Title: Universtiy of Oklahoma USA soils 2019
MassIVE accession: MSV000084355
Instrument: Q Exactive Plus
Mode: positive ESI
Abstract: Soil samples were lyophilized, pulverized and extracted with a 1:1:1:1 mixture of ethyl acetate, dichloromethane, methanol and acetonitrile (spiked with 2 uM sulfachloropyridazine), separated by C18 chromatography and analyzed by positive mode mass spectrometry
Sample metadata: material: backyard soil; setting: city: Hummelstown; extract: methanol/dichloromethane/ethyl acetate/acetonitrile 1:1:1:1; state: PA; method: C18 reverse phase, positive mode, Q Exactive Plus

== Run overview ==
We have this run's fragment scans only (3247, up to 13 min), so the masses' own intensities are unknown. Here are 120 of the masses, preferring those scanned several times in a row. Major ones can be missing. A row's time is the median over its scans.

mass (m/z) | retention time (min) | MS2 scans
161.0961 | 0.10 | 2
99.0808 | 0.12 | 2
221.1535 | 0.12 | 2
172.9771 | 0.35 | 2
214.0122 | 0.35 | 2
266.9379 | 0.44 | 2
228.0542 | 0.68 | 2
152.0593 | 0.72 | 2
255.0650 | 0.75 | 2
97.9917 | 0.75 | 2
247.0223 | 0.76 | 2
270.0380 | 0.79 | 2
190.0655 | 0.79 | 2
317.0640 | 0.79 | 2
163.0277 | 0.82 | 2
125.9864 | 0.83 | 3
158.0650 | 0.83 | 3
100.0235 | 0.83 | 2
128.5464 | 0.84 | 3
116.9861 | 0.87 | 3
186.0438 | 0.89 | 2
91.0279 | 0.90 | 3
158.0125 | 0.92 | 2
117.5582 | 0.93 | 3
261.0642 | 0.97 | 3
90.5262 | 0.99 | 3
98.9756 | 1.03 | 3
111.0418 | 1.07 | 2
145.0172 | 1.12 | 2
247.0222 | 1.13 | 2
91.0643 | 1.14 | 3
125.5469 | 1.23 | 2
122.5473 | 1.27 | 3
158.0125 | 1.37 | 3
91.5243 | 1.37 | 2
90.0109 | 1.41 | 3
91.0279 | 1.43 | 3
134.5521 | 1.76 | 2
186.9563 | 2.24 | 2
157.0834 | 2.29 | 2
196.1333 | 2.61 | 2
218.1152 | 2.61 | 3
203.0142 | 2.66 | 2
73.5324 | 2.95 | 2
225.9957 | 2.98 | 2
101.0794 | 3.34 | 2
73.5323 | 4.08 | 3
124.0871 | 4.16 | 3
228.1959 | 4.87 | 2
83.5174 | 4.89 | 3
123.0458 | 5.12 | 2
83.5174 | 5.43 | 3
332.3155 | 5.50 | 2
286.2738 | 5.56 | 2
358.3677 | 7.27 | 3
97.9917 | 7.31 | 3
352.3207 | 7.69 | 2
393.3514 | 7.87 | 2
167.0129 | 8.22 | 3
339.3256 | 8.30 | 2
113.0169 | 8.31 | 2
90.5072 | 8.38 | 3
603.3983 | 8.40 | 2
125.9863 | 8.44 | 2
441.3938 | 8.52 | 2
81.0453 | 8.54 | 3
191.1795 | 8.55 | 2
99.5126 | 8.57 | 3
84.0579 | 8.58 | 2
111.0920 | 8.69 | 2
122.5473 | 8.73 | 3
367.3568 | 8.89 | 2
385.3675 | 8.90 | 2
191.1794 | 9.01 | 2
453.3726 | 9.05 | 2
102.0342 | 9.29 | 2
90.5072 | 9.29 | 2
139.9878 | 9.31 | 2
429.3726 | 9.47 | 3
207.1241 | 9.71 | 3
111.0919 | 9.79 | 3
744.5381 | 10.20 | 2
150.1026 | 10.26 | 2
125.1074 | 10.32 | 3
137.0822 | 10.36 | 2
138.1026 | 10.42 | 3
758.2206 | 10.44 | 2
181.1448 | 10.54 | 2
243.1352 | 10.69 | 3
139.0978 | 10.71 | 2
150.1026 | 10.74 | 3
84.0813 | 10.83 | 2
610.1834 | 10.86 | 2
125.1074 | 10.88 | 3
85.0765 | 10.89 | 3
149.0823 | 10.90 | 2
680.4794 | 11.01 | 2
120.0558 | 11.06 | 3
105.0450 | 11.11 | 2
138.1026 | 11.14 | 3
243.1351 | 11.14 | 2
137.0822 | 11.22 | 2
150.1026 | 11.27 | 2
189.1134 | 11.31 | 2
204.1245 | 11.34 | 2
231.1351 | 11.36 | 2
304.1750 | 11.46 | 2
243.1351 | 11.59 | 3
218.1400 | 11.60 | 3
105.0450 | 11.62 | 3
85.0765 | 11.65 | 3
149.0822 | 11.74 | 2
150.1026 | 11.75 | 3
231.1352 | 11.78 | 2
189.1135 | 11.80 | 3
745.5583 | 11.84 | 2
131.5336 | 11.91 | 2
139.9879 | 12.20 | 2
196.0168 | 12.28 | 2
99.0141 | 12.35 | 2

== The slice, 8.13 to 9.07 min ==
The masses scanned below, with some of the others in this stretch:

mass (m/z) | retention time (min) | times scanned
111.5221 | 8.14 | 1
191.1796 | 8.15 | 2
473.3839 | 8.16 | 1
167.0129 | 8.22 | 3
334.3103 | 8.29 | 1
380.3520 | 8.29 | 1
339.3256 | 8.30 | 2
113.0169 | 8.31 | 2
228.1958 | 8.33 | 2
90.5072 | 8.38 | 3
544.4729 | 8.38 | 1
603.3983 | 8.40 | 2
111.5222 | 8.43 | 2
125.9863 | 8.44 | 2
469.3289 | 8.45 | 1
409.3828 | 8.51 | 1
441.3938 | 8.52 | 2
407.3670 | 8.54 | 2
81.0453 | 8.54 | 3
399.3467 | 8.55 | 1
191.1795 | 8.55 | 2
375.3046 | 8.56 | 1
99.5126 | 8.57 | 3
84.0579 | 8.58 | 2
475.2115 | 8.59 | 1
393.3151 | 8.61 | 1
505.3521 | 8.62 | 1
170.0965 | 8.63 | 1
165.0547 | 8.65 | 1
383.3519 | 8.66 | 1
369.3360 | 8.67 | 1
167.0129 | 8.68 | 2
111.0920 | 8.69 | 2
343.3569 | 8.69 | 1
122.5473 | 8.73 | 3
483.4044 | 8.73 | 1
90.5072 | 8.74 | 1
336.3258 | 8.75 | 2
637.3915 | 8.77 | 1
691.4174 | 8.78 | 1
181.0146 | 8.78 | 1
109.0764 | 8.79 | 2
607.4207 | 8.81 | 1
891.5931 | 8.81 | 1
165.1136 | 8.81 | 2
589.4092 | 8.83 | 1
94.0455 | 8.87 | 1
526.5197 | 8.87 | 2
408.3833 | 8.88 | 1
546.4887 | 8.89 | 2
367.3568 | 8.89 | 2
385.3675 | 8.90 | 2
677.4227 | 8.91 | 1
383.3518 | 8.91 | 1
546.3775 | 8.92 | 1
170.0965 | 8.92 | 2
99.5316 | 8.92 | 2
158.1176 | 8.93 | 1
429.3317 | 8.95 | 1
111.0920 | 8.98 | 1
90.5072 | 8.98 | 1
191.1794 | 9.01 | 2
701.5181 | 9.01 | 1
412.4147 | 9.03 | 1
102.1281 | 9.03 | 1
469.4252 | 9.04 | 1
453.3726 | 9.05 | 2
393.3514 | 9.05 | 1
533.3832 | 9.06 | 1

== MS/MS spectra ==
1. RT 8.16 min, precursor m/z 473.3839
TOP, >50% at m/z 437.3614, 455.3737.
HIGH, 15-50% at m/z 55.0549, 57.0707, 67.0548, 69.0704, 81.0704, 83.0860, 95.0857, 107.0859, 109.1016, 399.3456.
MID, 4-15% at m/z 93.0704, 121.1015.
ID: Tentative composition C27H53O6+.
Peak formulas, by exact mass: 455.3737 C27H51O5+ (loss of H2O) | 121.1015 C9H13+ | 109.1016 C8H13+ | 107.0859 C8H11+ | 95.0857 C7H11+ | 93.0704 C7H9+ | 83.0860 C6H11+ | 81.0704 C6H9+ | 69.0704 C5H9+ | 67.0548 C5H7+ | 57.0707 C4H9+ | 55.0549 C4H7+

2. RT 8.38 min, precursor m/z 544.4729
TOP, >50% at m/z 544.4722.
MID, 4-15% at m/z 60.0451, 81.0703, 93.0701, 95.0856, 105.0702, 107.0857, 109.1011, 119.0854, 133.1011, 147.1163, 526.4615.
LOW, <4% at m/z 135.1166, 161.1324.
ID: C35H62NO3+ fits the precursor's mass; [M+H]+ of C35H61NO3. Structure not assigned.
Peak formulas, by exact mass: 544.4722 precursor | 526.4615 C35H60NO2+ (loss of H2O) | 161.1324 C12H17+ | 147.1163 C11H15+ | 135.1166 C10H15+ | 133.1011 C10H13+ | 119.0854 C9H11+ | 109.1011 C8H13+ | 107.0857 C8H11+ | 105.0702 C8H9+ | 95.0856 C7H11+ | 93.0701 C7H9+ | 81.0703 C6H9+ | 60.0451 C2H6NO+

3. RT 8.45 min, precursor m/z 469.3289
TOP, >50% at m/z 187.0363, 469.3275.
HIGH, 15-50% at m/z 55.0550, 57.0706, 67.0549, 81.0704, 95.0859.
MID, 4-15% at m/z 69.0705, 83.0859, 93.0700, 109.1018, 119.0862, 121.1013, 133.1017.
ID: Candidate ion formulas, none certain: C23H50O7P+ 0.22. Fragments with one fitting formula: 133.1017 C10H13+, 121.1013 C9H13+, 119.0862 C9H11+, 109.1018 C8H13+, 95.0859 C7H11+, 93.0700 C7H9+, 83.0859 C6H11+, 81.0704 C6H9+, 69.0705 C5H9+, 67.0549 C5H7+, 55.0550 C4H7+.

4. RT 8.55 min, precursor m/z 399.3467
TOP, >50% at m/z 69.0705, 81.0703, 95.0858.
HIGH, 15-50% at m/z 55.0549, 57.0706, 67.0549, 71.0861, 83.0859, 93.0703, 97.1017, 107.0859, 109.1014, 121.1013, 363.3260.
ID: Likely formula C24H46O4 ([M+H]+, ion C24H47O4+). Likely class: Fatty Acyls.
Chance of each structure for C24H46O4 [M+H]+: Tetracosanedioic acid, O=C(O)CCCCCCCCCCCCCCCCCCCCCCC(=O)O (50%) | something else (50%)
Peak formulas, by exact mass: 363.3260 C24H43O2+ (loss of 2 H2O) | 121.1013 C9H13+ | 109.1014 C8H13+ | 107.0859 C8H11+ | 97.1017 C7H13+ | 95.0858 C7H11+ | 93.0703 C7H9+ | 83.0859 C6H11+ | 81.0703 C6H9+ | 71.0861 C5H11+ | 69.0705 C5H9+ | 67.0549 C5H7+ | 57.0706 C4H9+ | 55.0549 C4H7+

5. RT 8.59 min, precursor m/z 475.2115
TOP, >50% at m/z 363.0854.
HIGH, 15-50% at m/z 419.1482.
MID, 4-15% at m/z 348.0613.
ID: Tentative composition C29H31O6+.
Peak formulas, by exact mass: 419.1482 C25H23O6+ (loss of C4H8) | 363.0854 C21H15O6+

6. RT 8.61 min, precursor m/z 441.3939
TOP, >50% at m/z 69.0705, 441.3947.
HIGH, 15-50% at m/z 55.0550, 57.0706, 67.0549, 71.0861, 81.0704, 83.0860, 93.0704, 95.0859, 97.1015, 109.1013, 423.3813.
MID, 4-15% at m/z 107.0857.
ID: Likely formula C27H52O4 ([M+H]+, ion C27H53O4+). Likely class: Fatty Acyls.
Peak formulas, by exact mass: 441.3947 precursor | 109.1013 C8H13+ | 107.0857 C8H11+ | 97.1015 C7H13+ | 95.0859 C7H11+ | 93.0704 C7H9+ | 83.0860 C6H11+ | 81.0704 C6H9+ | 71.0861 C5H11+ | 69.0705 C5H9+ | 67.0549 C5H7+ | 57.0706 C4H9+ | 55.0550 C4H7+

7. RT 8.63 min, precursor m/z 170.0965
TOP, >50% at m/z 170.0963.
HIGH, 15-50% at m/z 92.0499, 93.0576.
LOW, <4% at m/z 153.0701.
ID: Ion formula C12H12N+; adduct and structure open.
Peak formulas, by exact mass: 170.0963 precursor | 153.0701 C12H9+ (loss of NH3) | 93.0576 C6H7N+• | 92.0499 C6H6N+ (loss of C6H6)

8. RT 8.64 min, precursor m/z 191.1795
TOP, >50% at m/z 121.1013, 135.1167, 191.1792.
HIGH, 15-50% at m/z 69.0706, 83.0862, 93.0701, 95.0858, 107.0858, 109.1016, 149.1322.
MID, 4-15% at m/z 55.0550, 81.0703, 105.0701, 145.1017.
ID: Ion formula C14H23+; adduct and structure open.
Peak formulas, by exact mass: 191.1792 precursor | 149.1322 C11H17+ (loss of C3H6) | 135.1167 C10H15+ (loss of C4H8) | 121.1013 C9H13+ (loss of C5H10) | 109.1016 C8H13+ (loss of C6H10) | 107.0858 C8H11+ (loss of C6H12) | 105.0701 C8H9+ (loss of C6H14) | 95.0858 C7H11+ (loss of C7H12) | 93.0701 C7H9+ (loss of C7H14) | 83.0862 C6H11+ | 81.0703 C6H9+ | 69.0706 C5H9+ | 55.0550 C4H7+

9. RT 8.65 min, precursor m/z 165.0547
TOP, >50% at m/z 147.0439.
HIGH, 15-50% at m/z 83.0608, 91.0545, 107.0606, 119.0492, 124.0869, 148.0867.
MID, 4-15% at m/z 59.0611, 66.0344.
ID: Ion formula C9H9O3+; adduct and structure open. Likely class: Cinnamic acids and derivatives.
Peak formulas, by exact mass: 147.0439 C9H7O2+ (loss of H2O) | 119.0492 C8H7O+ (loss of CH2O2) | 91.0545 C7H7+ (loss of C2H2O3)

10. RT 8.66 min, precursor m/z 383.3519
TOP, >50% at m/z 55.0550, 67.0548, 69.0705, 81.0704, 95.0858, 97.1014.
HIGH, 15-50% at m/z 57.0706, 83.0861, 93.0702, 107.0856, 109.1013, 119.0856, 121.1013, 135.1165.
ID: Ion formula C24H47O3+; adduct and structure open.
Peak formulas, by exact mass: 135.1165 C10H15+ | 121.1013 C9H13+ | 119.0856 C9H11+ | 109.1013 C8H13+ | 107.0856 C8H11+ | 97.1014 C7H13+ | 95.0858 C7H11+ | 93.0702 C7H9+ | 83.0861 C6H11+ | 81.0704 C6H9+ | 69.0705 C5H9+ | 67.0548 C5H7+ | 57.0706 C4H9+ | 55.0550 C4H7+

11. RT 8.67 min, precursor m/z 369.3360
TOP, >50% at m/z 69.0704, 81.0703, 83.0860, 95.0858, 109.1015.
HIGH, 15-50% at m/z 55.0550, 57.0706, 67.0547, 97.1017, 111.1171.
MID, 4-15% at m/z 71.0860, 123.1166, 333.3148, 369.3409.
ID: Ion formula C23H45O3+; adduct and structure open.
Peak formulas, by exact mass: 369.3409 precursor | 333.3148 C23H41O+ (loss of 2 H2O) | 123.1166 C9H15+ | 111.1171 C8H15+ | 109.1015 C8H13+ | 97.1017 C7H13+ | 95.0858 C7H11+ | 83.0860 C6H11+ | 81.0703 C6H9+ | 71.0860 C5H11+ | 69.0704 C5H9+ | 67.0547 C5H7+ | 57.0706 C4H9+ | 55.0550 C4H7+

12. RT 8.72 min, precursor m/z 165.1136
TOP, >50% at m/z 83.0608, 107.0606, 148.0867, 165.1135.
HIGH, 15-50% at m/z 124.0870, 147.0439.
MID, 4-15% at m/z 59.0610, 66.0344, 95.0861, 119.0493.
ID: Ion formula C8H13N4+; adduct and structure open.
Peak formulas, by exact mass: 165.1135 precursor | 148.0867 C8H10N3+ (loss of NH3) | 124.0870 C6H10N3+ (loss of C2H3N) | 107.0606 C6H7N2+ (loss of C2H6N2) | 83.0608 C4H7N2+ (loss of C4H6N2) | 66.0344 C4H4N+ (loss of C4H9N3) | 59.0610 C2H7N2+

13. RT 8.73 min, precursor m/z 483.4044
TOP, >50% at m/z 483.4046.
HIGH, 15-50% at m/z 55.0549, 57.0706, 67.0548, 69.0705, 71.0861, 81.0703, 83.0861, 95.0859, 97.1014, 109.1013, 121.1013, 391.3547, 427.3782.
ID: C29H55O5+ fits the precursor's mass; [M+H]+ of C29H54O5. Structure not assigned.
Peak formulas, by exact mass: 483.4046 precursor | 427.3782 C26H51O4+ (loss of C3H4O) | 121.1013 C9H13+ | 109.1013 C8H13+ | 97.1014 C7H13+ | 95.0859 C7H11+ | 83.0861 C6H11+ | 81.0703 C6H9+ | 71.0861 C5H11+ | 69.0705 C5H9+ | 67.0548 C5H7+ | 57.0706 C4H9+ | 55.0549 C4H7+

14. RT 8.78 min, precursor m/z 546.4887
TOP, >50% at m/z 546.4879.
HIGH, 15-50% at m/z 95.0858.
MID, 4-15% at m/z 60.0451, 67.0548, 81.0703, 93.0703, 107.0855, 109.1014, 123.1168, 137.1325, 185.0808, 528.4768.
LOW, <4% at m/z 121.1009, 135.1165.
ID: Tentative composition C35H64NO3+.
Peak formulas, by exact mass: 546.4879 precursor | 528.4768 C35H62NO2+ (loss of H2O) | 137.1325 C10H17+ | 135.1165 C10H15+ | 123.1168 C9H15+ | 121.1009 C9H13+ | 109.1014 C8H13+ | 107.0855 C8H11+ | 95.0858 C7H11+ | 93.0703 C7H9+ | 81.0703 C6H9+ | 67.0548 C5H7+ | 60.0451 C2H6NO+

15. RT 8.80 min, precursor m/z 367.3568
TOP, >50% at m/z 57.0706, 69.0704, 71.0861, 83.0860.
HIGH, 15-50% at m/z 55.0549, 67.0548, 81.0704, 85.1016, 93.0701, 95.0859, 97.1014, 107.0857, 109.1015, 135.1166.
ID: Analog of FA 18:1; mass difference +84.0939, +C6H12. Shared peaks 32, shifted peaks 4. That gives C24H46O2 ([M+H]+). Reads as C6H12 more (longer chain).
Peak formulas, by exact mass: 135.1166 C10H15+ | 109.1015 C8H13+ | 107.0857 C8H11+ | 97.1014 C7H13+ | 95.0859 C7H11+ | 93.0701 C7H9+ | 85.1016 C6H13+ | 83.0860 C6H11+ | 81.0704 C6H9+ | 71.0861 C5H11+ | 69.0704 C5H9+ | 67.0548 C5H7+ | 57.0706 C4H9+ | 55.0549 C4H7+

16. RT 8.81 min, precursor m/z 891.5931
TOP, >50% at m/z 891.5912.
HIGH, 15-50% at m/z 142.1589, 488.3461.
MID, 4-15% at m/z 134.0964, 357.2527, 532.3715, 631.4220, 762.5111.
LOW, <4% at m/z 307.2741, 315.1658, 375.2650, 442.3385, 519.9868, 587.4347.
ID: Fragments with one fitting formula: 142.1589 C9H20N+, 134.0964 C9H12N+.

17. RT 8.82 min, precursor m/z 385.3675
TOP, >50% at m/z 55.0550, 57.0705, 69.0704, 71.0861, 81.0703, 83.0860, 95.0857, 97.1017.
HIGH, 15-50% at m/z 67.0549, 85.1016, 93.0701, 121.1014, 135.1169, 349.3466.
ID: Likely formula C24H48O3 ([M+H]+, ion C24H49O3+). Likely class: Fatty Acyls.
Peak formulas, by exact mass: 349.3466 C24H45O+ (loss of 2 H2O) | 135.1169 C10H15+ | 121.1014 C9H13+ | 97.1017 C7H13+ | 95.0857 C7H11+ | 93.0701 C7H9+ | 85.1016 C6H13+ | 83.0860 C6H11+ | 81.0703 C6H9+ | 71.0861 C5H11+ | 69.0704 C5H9+ | 67.0549 C5H7+ | 57.0705 C4H9+ | 55.0550 C4H7+

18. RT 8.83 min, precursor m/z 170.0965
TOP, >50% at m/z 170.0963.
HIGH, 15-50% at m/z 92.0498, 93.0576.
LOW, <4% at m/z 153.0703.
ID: Ion formula C12H12N+; adduct and structure open. Likely class: Benzene and substituted derivatives.
Peak formulas, by exact mass: 170.0963 precursor | 153.0703 C12H9+ (loss of NH3) | 93.0576 C6H7N+• | 92.0498 C6H6N+ (loss of C6H6)

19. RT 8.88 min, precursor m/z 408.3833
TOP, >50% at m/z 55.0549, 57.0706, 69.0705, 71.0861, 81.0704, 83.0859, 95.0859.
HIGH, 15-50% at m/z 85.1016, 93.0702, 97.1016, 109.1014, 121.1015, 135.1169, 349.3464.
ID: Tentative composition C26H50NO2+. This ion alone may not settle the call.
Peak formulas, by exact mass: 349.3464 C24H45O+ (loss of C2H5NO) | 135.1169 C10H15+ | 121.1015 C9H13+ | 109.1014 C8H13+ | 97.1016 C7H13+ | 95.0859 C7H11+ | 93.0702 C7H9+ | 85.1016 C6H13+ | 83.0859 C6H11+ | 81.0704 C6H9+ | 71.0861 C5H11+ | 69.0705 C5H9+ | 57.0706 C4H9+ | 55.0549 C4H7+

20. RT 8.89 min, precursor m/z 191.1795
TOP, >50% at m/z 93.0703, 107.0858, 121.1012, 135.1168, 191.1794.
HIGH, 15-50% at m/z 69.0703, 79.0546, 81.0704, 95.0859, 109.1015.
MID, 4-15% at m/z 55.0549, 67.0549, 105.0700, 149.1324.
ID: Ion formula C14H23+; adduct and structure open.
Peak formulas, by exact mass: 191.1794 precursor | 149.1324 C11H17+ (loss of C3H6) | 135.1168 C10H15+ (loss of C4H8) | 121.1012 C9H13+ (loss of C5H10) | 109.1015 C8H13+ (loss of C6H10) | 107.0858 C8H11+ (loss of C6H12) | 105.0700 C8H9+ (loss of C6H14) | 95.0859 C7H11+ (loss of C7H12) | 93.0703 C7H9+ (loss of C7H14) | 81.0704 C6H9+ | 79.0546 C6H7+ | 69.0703 C5H9+ | 67.0549 C5H7+ | 55.0549 C4H7+

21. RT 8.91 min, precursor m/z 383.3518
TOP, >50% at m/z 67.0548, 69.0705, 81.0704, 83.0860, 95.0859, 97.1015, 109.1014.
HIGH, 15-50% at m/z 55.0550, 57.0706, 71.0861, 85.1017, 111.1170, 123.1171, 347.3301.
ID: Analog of FA 22:1; mass difference +44.0262, +C2H4O. (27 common, 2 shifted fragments) Likely C24H46O3, observed as [M+H]+.
Peak formulas, by exact mass: 347.3301 C24H43O+ (loss of 2 H2O) | 123.1171 C9H15+ | 111.1170 C8H15+ | 109.1014 C8H13+ | 97.1015 C7H13+ | 95.0859 C7H11+ | 85.1017 C6H13+ | 83.0860 C6H11+ | 81.0704 C6H9+ | 71.0861 C5H11+ | 69.0705 C5H9+ | 67.0548 C5H7+ | 57.0706 C4H9+ | 55.0550 C4H7+

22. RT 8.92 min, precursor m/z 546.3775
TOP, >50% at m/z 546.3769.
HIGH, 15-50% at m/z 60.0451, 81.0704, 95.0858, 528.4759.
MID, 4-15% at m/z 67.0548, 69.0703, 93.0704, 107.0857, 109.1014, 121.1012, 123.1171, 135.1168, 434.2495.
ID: Tentative composition C30H53NNaO6+. This ion alone may not settle the call.
Peak formulas, by exact mass: 546.3769 precursor | 135.1168 C10H15+ | 123.1171 C9H15+ | 121.1012 C9H13+ | 109.1014 C8H13+ | 107.0857 C8H11+ | 95.0858 C7H11+ | 93.0704 C7H9+ | 81.0704 C6H9+ | 69.0703 C5H9+ | 67.0548 C5H7+ | 60.0451 C2H6NO+

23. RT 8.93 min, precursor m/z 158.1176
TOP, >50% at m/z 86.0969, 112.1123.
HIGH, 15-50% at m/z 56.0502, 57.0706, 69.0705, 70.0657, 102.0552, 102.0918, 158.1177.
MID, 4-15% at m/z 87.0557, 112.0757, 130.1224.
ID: Likely formula C8H15NO2 ([M+H]+, ion C8H16NO2+).
Chance of each structure for C8H15NO2 [M+H]+: 2-(ethenylamino)-4-methylpentanoic acid, C=CNC(CC(C)C)C(=O)O (13%) | 2-methyl-4-(2-methylpropyl)-1,3-oxazolidin-5-one, CC(C)CC1NC(C)OC1=O (4%) | something else (83%)
Peak formulas, by exact mass: 158.1177 precursor | 130.1224 C7H16NO+ (loss of CO) | 112.1123 C7H14N+ (loss of CH2O2) | 112.0757 C6H10NO+ (loss of C2H6O) | 102.0918 C5H12NO+ (loss of C3H4O) | 102.0552 C4H8NO2+ (loss of C4H8) | 86.0969 C5H12N+ (loss of C3H4O2) | 70.0657 C4H8N+ (loss of C4H8O2) | 69.0705 C5H9+ (loss of C3H7NO2) | 57.0706 C4H9+ | 56.0502 C3H6N+

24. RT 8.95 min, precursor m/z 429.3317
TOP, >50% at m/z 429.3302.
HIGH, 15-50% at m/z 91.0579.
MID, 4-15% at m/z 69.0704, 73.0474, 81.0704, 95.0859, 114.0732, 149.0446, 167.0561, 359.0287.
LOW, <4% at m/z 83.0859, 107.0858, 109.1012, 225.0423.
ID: Elutes with scan 17, and together they fit one molecule, C24H48O3, as [M+H]+ there and [M+2Na-H]+ here. Going by this scan only: Fragments with one fitting formula: 109.1012 C8H13+, 107.0858 C8H11+, 95.0859 C7H11+, 83.0859 C6H11+, 81.0704 C6H9+, 69.0704 C5H9+.

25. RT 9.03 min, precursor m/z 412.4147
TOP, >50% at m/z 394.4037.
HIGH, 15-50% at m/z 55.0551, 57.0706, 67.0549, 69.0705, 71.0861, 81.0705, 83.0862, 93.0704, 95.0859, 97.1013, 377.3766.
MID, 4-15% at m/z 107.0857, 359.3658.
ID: Ion formula C26H54NO2+; adduct and structure open.
Peak formulas, by exact mass: 394.4037 C26H52NO+ (loss of H2O) | 107.0857 C8H11+ | 97.1013 C7H13+ | 95.0859 C7H11+ | 93.0704 C7H9+ | 83.0862 C6H11+ | 81.0705 C6H9+ | 71.0861 C5H11+ | 69.0705 C5H9+ | 67.0549 C5H7+ | 57.0706 C4H9+ | 55.0551 C4H7+

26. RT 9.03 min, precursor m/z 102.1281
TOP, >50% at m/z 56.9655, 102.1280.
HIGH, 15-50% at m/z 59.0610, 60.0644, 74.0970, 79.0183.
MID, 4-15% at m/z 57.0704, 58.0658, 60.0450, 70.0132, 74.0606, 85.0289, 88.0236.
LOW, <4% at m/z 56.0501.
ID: Tentative composition C6H16N+.

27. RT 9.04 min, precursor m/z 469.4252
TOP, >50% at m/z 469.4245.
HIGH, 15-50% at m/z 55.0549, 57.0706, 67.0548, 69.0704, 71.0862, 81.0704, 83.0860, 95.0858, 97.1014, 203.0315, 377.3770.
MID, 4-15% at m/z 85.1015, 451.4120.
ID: Likely the lipid MG 26:1 (C29H56O4, [M+H]+).
Peak formulas, by exact mass: 469.4245 precursor | 377.3770 C26H49O+ (loss of C3H8O3) | 97.1014 C7H13+ | 95.0858 C7H11+ | 85.1015 C6H13+ | 83.0860 C6H11+ | 81.0704 C6H9+ | 71.0862 C5H11+ | 69.0704 C5H9+ | 67.0548 C5H7+ | 57.0706 C4H9+ | 55.0549 C4H7+

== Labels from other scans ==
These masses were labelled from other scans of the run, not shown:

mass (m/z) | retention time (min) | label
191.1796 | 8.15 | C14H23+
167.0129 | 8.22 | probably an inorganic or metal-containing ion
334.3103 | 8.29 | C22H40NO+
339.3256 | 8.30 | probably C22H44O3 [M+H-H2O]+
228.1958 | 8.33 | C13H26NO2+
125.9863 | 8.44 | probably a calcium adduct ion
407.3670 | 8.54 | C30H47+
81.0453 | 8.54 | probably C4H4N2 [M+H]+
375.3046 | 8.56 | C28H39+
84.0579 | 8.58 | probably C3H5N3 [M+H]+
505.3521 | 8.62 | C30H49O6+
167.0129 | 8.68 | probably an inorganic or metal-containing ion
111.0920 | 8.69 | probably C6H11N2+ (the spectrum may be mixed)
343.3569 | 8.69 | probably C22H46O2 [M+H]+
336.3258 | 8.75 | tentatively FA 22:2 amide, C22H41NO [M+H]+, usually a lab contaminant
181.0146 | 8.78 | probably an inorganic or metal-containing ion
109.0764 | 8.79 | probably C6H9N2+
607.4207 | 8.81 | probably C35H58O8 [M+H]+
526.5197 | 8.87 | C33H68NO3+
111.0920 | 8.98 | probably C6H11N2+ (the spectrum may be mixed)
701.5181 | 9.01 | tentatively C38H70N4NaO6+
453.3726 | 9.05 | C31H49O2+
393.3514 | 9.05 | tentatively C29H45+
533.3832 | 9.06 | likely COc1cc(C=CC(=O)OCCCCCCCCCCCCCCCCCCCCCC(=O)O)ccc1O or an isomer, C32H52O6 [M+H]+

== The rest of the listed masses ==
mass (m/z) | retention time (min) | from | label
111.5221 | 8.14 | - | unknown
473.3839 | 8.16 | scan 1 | tentatively C27H53O6+
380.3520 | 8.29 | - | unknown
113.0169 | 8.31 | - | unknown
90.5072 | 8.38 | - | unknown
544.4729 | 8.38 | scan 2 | probably C35H61NO3 [M+H]+
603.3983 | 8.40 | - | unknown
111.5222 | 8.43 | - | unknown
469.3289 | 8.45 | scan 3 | unknown
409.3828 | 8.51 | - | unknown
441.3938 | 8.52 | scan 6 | probably C27H52O4 [M+H]+
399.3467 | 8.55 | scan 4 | probably C24H46O4 [M+H]+
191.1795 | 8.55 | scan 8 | C14H23+
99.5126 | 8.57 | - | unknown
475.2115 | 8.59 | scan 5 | tentatively C29H31O6+
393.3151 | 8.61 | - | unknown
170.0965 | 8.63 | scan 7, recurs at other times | C12H12N+ (perhaps background, or a peak's tail)
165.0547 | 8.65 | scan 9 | C9H9O3+
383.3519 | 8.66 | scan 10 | C24H47O3+
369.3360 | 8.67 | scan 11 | C23H45O3+
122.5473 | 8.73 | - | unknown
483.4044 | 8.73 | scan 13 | probably C29H54O5 [M+H]+
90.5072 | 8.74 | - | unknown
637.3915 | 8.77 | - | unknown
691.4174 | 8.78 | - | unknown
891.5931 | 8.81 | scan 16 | unknown
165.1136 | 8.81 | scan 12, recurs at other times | C8H13N4+ (perhaps background, or a peak's tail)
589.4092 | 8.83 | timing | probably [M+H-H2O]+ of the molecule that gives 607.4207 (C35H58O8)
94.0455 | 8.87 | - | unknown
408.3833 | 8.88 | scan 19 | tentatively C26H50NO2+
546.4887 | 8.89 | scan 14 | tentatively C35H64NO3+
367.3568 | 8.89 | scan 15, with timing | probably [M+H-H2O]+ of the molecule that gives 385.3675 (C24H48O3)
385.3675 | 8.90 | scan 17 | probably C24H48O3 [M+H]+
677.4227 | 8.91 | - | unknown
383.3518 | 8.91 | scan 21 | probably C24H46O3 [M+H]+
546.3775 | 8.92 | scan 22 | tentatively C30H53NNaO6+
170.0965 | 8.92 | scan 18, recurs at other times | C12H12N+ (perhaps background, or a peak's tail)
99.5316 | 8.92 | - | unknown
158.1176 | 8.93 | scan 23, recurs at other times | probably C8H15NO2 [M+H]+ (perhaps background, or a peak's tail)
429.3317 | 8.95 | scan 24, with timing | probably [M+2Na-H]+ of the molecule that gives 385.3675 (C24H48O3)
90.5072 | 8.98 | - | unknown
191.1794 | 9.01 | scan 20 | C14H23+
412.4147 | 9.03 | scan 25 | C26H54NO2+
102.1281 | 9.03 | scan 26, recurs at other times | tentatively C6H16N+ (perhaps background, or a peak's tail)
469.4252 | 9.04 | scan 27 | likely MG 26:1, C29H56O4 [M+H]+

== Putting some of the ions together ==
- At 8.81 min, 2 masses probably come from one molecule, C35H58O8: 607.4207 [M+H]+ and 589.4092 [M+H-H2O]+.
- At 8.90 min, 3 masses probably come from one molecule, C24H48O3: 385.3675 [M+H]+, 367.3568 [M+H-H2O]+ and 429.3317 [M+2Na-H]+.